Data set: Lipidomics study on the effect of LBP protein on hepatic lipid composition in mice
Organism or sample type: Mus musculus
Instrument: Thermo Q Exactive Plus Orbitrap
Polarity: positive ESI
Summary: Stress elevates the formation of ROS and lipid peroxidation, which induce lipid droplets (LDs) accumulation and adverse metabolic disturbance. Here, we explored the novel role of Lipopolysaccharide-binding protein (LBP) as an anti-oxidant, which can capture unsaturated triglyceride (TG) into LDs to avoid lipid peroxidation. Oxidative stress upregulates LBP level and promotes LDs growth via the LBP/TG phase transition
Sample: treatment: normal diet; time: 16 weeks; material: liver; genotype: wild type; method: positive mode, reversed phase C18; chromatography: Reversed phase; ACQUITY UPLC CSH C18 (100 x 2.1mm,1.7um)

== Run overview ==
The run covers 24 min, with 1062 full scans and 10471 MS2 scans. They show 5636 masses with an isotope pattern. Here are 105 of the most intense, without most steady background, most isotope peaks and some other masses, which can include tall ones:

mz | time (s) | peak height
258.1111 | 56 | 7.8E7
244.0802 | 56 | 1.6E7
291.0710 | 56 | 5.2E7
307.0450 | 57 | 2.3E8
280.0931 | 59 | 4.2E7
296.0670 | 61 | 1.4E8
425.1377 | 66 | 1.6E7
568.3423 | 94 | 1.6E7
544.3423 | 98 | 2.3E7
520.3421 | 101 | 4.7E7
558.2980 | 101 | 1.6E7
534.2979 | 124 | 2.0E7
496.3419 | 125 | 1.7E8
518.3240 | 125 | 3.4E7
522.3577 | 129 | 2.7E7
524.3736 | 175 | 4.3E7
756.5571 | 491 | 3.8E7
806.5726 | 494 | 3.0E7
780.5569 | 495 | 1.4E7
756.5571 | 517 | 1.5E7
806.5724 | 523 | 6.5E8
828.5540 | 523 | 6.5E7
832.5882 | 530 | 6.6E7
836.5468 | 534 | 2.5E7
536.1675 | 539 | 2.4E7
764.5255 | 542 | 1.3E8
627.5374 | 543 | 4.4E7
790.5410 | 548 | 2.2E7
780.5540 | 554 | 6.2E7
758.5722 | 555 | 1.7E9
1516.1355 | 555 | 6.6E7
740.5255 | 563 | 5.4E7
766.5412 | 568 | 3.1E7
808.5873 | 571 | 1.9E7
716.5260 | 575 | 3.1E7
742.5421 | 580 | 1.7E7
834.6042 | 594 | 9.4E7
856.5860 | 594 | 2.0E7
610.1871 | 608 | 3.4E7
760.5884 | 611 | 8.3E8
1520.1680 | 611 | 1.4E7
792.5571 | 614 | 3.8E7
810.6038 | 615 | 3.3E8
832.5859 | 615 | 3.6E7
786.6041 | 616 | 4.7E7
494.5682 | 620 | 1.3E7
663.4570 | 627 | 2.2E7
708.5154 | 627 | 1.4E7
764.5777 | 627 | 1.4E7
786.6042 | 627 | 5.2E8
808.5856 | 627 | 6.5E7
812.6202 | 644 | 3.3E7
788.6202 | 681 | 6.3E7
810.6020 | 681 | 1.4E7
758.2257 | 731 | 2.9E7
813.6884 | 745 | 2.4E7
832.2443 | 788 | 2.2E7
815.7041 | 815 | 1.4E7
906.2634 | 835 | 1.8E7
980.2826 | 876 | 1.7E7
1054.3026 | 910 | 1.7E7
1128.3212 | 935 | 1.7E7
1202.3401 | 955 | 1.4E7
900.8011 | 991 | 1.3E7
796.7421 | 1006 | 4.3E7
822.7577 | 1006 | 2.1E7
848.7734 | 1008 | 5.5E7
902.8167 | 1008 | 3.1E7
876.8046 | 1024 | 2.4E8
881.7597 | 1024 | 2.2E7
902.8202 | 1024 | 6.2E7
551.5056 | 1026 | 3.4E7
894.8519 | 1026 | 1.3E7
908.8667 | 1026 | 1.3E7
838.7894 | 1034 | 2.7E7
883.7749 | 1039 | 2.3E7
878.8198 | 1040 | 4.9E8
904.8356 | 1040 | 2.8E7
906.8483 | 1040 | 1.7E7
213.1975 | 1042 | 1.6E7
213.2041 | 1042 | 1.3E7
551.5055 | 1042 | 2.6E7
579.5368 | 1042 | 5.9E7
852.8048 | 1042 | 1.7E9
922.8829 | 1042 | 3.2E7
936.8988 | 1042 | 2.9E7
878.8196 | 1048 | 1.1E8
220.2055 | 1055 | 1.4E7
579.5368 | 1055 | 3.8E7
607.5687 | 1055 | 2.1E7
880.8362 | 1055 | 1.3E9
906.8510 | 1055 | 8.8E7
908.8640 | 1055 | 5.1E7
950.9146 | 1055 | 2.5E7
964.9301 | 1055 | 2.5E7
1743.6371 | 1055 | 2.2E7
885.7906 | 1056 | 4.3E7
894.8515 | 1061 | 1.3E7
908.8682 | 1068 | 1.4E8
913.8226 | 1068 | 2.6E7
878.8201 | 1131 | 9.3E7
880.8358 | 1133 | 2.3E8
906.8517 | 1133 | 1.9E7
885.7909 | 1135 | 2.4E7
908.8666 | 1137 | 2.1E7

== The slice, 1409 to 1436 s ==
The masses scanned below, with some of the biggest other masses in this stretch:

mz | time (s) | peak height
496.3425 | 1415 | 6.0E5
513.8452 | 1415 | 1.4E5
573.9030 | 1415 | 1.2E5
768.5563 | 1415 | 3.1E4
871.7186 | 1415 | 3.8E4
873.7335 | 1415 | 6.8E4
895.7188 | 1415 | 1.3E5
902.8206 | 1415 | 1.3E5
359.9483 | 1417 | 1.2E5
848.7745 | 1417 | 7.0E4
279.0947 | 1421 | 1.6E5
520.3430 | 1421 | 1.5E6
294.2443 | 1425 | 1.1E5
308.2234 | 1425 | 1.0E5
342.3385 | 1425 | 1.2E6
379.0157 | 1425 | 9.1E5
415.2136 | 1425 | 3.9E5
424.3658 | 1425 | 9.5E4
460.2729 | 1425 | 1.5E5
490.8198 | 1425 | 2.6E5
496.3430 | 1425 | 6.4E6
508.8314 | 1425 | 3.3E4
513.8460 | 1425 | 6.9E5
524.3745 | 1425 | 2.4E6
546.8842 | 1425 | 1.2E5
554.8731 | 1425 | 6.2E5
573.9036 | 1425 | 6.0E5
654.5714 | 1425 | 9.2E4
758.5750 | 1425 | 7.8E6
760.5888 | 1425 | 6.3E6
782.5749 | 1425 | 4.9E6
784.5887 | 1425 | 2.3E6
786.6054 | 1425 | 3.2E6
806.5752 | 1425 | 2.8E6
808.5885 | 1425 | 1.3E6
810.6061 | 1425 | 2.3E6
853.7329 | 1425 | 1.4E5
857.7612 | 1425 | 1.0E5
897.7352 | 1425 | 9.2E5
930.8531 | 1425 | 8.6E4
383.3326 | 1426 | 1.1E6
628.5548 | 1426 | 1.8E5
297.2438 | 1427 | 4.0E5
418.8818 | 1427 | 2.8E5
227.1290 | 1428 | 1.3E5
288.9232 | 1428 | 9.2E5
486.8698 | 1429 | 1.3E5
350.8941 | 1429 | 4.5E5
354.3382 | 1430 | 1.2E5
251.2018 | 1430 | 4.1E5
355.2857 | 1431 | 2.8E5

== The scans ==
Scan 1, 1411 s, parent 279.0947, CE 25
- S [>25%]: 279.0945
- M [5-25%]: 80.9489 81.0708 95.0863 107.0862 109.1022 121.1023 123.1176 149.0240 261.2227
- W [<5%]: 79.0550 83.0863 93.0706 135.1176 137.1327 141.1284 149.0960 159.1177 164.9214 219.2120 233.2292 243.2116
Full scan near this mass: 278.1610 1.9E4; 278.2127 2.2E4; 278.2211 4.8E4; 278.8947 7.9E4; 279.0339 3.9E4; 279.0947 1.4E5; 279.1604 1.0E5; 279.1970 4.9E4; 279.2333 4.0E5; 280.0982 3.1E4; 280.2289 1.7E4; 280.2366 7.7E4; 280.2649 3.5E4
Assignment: Ion formula probably C18H16OP+. This spectrum alone may not be enough to confirm it. The spectrum may be mixed.

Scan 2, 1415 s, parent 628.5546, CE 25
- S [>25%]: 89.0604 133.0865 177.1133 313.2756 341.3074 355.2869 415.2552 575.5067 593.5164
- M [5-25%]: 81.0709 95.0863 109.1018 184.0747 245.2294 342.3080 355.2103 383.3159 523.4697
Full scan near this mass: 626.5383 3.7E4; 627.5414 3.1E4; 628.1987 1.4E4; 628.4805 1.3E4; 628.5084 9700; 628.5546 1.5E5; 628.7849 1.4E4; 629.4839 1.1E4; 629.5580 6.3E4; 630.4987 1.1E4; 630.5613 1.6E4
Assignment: Ion C37H74NO6+, likely [M+NH4]+ of C37H70O6; structure open. Estimated probability 0.82. Likely class: Glycerolipids.
Peak formulas, by exact mass: 81.0709 C6H9+; 95.0863 C7H11+; 109.1018 C8H13+; 245.2294 C18H29+; 313.2756 C19H37O3+; 341.3074 C21H41O3+; 355.2869 C21H39O4+; 575.5067 C37H67O4+ (loss of 2 H2O + NH3)

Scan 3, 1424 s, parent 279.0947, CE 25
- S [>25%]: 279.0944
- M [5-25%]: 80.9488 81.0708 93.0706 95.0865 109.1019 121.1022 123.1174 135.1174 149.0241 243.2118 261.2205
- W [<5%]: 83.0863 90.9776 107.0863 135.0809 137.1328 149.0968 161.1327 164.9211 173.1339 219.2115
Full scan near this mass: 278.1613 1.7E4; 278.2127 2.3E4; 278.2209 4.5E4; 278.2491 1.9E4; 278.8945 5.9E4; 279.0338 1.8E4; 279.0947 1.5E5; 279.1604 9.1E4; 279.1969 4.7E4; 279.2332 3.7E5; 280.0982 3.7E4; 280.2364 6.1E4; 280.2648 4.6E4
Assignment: Ion formula probably C18H16OP+. This spectrum alone may not be enough to confirm it. The spectrum may be mixed.

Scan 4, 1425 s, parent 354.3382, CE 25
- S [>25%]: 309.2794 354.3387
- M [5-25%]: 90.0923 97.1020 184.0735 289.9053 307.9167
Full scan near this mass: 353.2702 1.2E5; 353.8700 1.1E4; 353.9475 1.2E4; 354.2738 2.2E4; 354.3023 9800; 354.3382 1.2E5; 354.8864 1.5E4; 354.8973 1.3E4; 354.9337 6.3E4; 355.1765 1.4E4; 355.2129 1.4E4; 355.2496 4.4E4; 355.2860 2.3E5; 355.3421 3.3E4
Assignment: Ion formula probably C22H44NO2+. This scan alone may not settle the call.

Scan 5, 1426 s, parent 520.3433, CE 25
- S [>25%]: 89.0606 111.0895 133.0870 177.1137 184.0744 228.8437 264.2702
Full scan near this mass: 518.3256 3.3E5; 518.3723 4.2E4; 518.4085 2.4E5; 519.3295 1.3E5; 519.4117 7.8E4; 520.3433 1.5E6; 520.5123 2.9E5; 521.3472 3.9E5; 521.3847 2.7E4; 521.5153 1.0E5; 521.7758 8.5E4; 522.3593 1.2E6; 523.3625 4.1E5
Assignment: A weak lead: LPC 18:2, C26H50NO7P, [M+H]+. This scan alone may not settle the call. Estimated probability 0.67.
Peak formulas, by exact mass: 184.0744 C5H15NO4P+; 264.2702 C18H34N+

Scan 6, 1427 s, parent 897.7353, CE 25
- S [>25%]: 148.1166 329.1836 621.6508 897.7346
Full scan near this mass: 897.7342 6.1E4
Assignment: Ion formula C55H102KO6+; adduct and structure open. Another ion of the same compound would help confirm this.

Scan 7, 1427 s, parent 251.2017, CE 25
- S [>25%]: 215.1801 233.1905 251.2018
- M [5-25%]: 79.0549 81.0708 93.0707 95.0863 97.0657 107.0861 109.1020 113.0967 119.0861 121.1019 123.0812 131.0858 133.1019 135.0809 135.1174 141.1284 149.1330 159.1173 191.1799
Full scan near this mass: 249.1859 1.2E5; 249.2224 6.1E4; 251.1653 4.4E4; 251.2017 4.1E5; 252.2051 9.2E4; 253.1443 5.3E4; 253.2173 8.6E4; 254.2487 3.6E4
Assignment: Ion formula C16H27O2+; adduct and structure open. Estimated probability 1.00.
Peak formulas, by exact mass: 79.0549 C6H7+; 81.0708 C6H9+; 93.0707 C7H9+; 95.0863 C7H11+; 97.0657 C6H9O+; 107.0861 C8H11+; 109.1020 C8H13+; 113.0967 C7H13O+; 119.0861 C9H11+; 121.1019 C9H13+; 123.0812 C8H11O+; 131.0858 C10H11+; 133.1019 C10H13+; 135.0809 C9H11O+; 135.1174 C10H15+; 141.1284 C9H17O+; 149.1330 C11H17+; 251.2018 C16H27O2+ (precursor)

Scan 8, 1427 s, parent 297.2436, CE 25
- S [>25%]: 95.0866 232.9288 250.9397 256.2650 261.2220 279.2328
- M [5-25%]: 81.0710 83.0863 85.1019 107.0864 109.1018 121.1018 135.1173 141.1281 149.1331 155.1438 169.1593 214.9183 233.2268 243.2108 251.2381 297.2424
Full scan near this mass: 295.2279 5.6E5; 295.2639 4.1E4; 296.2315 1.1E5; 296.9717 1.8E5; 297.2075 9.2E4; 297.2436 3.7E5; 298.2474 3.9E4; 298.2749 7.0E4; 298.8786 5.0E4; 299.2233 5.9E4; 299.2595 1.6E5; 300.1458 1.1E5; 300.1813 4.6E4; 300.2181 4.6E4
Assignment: Ion formula C18H33O3+; adduct and structure open.

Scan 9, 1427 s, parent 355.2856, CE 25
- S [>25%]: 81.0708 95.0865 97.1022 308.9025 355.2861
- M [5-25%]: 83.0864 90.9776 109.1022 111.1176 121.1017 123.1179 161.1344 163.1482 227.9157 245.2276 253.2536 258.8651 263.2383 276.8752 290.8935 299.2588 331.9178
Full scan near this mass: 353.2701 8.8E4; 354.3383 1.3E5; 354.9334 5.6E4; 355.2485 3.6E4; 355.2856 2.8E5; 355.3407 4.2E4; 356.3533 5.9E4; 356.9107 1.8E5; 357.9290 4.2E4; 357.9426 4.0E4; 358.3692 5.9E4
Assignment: Ion formula C21H39O4+; adduct and structure open. Estimated probability 0.99.
Peak formulas, by exact mass: 81.0708 C6H9+; 83.0864 C6H11+; 95.0865 C7H11+; 97.1022 C7H13+; 109.1022 C8H13+; 111.1176 C8H15+; 121.1017 C9H13+; 123.1179 C9H15+; 161.1344 C12H17+; 245.2276 C18H29+; 263.2383 C18H31O+ (loss of C3H8O3); 355.2861 C21H39O4+ (precursor)

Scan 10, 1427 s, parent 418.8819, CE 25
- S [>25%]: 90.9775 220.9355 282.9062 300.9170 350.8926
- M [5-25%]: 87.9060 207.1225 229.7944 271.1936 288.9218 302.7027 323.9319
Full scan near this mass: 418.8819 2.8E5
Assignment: Reads as inorganic or metal-containing ion. Estimated probability 0.80.

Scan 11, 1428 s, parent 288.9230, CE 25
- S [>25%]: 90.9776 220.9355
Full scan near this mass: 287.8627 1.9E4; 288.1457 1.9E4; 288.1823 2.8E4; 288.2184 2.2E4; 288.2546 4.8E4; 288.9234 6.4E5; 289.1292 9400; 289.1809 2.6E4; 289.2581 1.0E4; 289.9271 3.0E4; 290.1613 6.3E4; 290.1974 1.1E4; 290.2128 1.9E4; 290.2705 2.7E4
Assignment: Reads as inorganic or metal-containing ion. Estimated probability 0.65.

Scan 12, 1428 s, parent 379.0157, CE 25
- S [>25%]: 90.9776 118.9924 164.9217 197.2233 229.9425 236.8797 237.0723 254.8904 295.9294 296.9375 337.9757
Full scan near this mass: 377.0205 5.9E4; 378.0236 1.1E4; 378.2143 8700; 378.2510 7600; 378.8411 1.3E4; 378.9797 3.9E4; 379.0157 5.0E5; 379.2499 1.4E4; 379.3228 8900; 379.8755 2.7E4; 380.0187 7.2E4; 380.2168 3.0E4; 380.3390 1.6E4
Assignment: Reads as inorganic or metal-containing ion. Estimated probability 0.65.

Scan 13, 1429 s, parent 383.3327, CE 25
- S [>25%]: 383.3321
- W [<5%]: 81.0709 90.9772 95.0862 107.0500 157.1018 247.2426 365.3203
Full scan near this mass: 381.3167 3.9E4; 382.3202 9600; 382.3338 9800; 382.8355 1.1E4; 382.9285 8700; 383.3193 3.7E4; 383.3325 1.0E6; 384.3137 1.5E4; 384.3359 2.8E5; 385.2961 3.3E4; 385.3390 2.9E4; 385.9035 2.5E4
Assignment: [M+H]+ of C27H42O; best candidate, uncertain: 3,5-cholestadien-7-one, CC(C)CCCC(C)C1CCC2C3C(=O)C=C4C=CCCC4(C)C3CCC12C. Estimated probability 0.50. Likely class: Steroids and steroid derivatives.
Chance of each structure: 3,5-cholestadien-7-one, CC(C)CCCC(C)C1CCC2C3C(=O)C=C4C=CCCC4(C)C3CCC12C as [M+H]+ (50%); CC(C)CCCC(C)C1CCC2C3=CC=C4CC(=O)CCC4(C)C3CCC21C as [M+H]+ (13%); 7-Oxocholesterol, CC(C)CCCC(C)C1CCC2C3C(=O)C=C4CC(O)CCC4(C)C3CCC12C as [M+H-H2O]+ (4%); CC(C)CCCC(C)C1CCC2C3C(C=O)=C4C=CCCC4(C)C3CCC12C as [M+H]+ (4%); none of these (29%)
Peak formulas, by exact mass: 81.0709 C6H9+; 95.0862 C7H11+; 107.0500 C7H7O+; 157.1018 C12H13+; 383.3321 C27H43O+ (precursor)

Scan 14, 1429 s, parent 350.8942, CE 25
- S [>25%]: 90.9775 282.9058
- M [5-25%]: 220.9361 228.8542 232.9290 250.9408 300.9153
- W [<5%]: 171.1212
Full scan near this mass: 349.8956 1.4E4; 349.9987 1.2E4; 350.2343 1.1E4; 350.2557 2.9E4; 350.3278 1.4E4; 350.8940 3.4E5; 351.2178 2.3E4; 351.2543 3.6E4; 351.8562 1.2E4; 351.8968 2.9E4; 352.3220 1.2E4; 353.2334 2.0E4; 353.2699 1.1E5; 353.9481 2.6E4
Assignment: Reads as inorganic or metal-containing ion. Estimated probability 0.80.

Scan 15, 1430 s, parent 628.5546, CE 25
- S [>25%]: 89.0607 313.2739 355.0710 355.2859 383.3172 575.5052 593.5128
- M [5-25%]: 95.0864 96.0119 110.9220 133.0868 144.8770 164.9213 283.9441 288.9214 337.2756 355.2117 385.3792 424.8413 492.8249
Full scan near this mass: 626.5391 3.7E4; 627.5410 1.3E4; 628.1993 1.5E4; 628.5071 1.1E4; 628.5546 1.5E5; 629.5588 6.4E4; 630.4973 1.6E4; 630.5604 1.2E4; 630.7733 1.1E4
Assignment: Ion formula C37H74NO6+; adduct and structure open. This scan alone may not settle the call.

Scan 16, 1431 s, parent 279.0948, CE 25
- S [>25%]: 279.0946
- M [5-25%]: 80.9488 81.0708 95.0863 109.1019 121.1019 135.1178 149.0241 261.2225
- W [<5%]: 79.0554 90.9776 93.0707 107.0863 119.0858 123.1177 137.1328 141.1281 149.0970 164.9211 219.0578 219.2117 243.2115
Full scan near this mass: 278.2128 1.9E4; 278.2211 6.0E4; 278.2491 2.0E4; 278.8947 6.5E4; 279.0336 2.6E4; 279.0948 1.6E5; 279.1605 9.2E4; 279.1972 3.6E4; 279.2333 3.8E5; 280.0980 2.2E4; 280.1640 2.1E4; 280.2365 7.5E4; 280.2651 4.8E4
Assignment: Ion formula probably C18H16OP+. This spectrum alone may not be enough to confirm it. The spectrum may be mixed.

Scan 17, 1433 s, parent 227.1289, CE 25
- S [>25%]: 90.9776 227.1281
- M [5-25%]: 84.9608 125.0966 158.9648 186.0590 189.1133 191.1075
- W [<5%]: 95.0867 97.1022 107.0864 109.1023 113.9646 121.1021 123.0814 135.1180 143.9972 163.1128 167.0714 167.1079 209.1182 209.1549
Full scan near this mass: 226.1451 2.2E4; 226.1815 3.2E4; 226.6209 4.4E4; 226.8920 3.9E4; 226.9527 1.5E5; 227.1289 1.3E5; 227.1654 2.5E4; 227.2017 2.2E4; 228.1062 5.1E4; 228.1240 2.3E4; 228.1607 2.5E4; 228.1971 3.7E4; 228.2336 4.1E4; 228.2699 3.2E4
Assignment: Ion formula probably C12H19O4+. Some main peaks are unassigned, so the spectrum may be mixed. The spectrum may be mixed.

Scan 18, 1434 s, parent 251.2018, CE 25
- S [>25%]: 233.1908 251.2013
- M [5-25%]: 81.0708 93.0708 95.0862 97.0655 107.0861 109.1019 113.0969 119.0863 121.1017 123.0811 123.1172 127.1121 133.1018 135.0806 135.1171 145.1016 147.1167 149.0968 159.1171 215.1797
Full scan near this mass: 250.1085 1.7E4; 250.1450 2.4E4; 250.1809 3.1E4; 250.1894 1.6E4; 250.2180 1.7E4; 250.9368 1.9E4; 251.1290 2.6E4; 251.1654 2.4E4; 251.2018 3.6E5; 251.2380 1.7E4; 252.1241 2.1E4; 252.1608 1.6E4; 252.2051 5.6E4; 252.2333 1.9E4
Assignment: Ion formula C16H27O2+; adduct and structure open. Estimated probability 1.00.
Peak formulas, by exact mass: 81.0708 C6H9+; 93.0708 C7H9+; 95.0862 C7H11+; 97.0655 C6H9O+; 107.0861 C8H11+; 109.1019 C8H13+; 113.0969 C7H13O+; 119.0863 C9H11+; 121.1017 C9H13+; 123.0811 C8H11O+; 123.1172 C9H15+; 127.1121 C8H15O+; 133.1018 C10H13+; 135.1171 C10H15+; 149.0968 C10H13O+; 251.2013 C16H27O2+ (precursor)

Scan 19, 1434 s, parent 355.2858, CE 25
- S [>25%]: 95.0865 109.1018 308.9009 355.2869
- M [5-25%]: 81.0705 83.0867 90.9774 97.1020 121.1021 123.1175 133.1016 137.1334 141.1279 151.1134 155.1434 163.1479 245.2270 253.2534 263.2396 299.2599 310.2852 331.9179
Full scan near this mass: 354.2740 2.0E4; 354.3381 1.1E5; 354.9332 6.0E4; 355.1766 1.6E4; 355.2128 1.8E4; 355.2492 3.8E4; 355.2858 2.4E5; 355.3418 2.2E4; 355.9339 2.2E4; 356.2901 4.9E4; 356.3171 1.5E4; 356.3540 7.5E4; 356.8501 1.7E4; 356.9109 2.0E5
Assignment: Ion formula C21H39O4+; adduct and structure open. Estimated probability 0.99.
Peak formulas, by exact mass: 81.0705 C6H9+; 83.0867 C6H11+; 95.0865 C7H11+; 97.1020 C7H13+; 109.1018 C8H13+; 121.1021 C9H13+; 123.1175 C9H15+; 133.1016 C10H13+; 137.1334 C10H17+; 141.1279 C9H17O+; 151.1134 C10H15O+; 155.1434 C10H19O+; 263.2396 C18H31O+ (loss of C3H8O3); 299.2599 C18H35O3+ (loss of C3H4O); 355.2869 C21H39O4+ (precursor)

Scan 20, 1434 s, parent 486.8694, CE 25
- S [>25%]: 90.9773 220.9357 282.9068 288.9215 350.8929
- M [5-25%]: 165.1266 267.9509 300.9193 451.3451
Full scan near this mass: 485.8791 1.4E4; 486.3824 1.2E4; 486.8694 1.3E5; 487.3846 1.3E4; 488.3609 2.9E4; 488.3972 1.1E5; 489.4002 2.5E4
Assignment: Reads as inorganic or metal-containing ion. Estimated probability 0.80.

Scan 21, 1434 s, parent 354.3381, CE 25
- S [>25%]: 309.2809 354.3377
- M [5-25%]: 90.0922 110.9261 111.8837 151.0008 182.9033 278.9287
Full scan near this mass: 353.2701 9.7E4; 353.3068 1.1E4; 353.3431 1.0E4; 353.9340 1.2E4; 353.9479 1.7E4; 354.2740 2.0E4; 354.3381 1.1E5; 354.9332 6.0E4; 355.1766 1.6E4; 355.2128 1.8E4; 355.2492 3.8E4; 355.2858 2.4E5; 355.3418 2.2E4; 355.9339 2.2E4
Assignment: Ion C22H44NO2+, likely [M+H]+ of C22H43NO2; structure open. Estimated probability 0.91. Likely class: Fatty Acyls. This scan alone may not settle the call.
Chance of each structure for C22H43NO2 [M+H]+: 2-(dimethylamino)ethyl (Z)-octadec-9-enoate, CCCCCCCCC=CCCCCCCCC(=O)OCCN(C)C (32%); 1-(dimethylamino)ethyl (Z)-octadec-9-enoate, CCCCCCCCC=CCCCCCCCC(=O)OC(C)N(C)C (24%); none of these (44%)
Peak formulas, by exact mass: 90.0922 C4H12NO+; 309.2809 C20H37O2+ (loss of C2H7N); 354.3377 C22H44NO2+ (precursor)

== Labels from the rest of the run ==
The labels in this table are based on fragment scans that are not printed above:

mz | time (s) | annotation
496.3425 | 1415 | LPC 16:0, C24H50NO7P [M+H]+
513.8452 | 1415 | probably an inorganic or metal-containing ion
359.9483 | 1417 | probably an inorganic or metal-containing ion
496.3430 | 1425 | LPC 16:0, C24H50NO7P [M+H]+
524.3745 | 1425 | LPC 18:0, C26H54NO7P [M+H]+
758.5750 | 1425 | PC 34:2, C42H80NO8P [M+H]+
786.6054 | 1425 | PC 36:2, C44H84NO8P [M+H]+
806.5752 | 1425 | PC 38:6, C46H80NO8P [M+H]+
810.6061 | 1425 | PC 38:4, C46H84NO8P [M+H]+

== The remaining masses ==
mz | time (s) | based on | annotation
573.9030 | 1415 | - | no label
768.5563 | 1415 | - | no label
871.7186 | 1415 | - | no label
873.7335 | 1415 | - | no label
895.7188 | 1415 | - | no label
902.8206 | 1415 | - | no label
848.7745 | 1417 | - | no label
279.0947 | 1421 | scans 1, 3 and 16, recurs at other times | tentatively C18H16OP+ (the spectrum may be mixed) (perhaps background, or a peak's tail)
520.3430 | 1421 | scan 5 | tentatively LPC 18:2, C26H50NO7P [M+H]+
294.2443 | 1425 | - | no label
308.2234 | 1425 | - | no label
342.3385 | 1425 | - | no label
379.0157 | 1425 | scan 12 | probably an inorganic or metal-containing ion
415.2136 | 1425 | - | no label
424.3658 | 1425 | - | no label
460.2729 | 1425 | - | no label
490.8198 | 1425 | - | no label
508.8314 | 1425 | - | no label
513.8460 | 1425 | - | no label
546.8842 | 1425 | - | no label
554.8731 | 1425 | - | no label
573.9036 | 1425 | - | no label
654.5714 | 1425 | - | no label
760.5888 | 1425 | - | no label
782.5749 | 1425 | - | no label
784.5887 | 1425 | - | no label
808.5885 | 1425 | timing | probably [M+Na]+ of the molecule that gives 786.6054 (PC 36:2)
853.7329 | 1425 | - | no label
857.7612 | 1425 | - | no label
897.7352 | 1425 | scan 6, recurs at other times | probably C55H102KO6+ (perhaps background, or a peak's tail)
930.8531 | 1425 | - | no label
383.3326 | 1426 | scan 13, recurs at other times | tentatively 3,5-cholestadien-7-one, C27H42O [M+H]+ (perhaps background, or a peak's tail)
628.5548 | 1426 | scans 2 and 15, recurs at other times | probably C37H70O6 [M+NH4]+ (perhaps background, or a peak's tail)
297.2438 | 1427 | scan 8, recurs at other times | probably C18H33O3+ (perhaps background, or a peak's tail)
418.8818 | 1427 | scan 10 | probably an inorganic or metal-containing ion
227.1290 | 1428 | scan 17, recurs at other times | tentatively C12H19O4+ (the spectrum may be mixed) (perhaps background, or a peak's tail)
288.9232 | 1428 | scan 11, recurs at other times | probably an inorganic or metal-containing ion (perhaps background, or a peak's tail)
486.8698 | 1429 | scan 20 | probably an inorganic or metal-containing ion
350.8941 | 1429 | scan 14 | probably an inorganic or metal-containing ion
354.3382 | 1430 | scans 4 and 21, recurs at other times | probably C22H43NO2 [M+H]+ (perhaps background, or a peak's tail)
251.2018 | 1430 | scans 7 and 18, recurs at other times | C16H27O2+ (perhaps background, or a peak's tail)
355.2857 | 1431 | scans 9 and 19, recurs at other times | C21H39O4+ (perhaps background, or a peak's tail)

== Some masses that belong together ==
- At 1425 s, 2 masses probably come from one molecule, PC 36:2 (C44H84NO8P): 786.6054 [M+H]+ and 808.5885 [M+Na]+.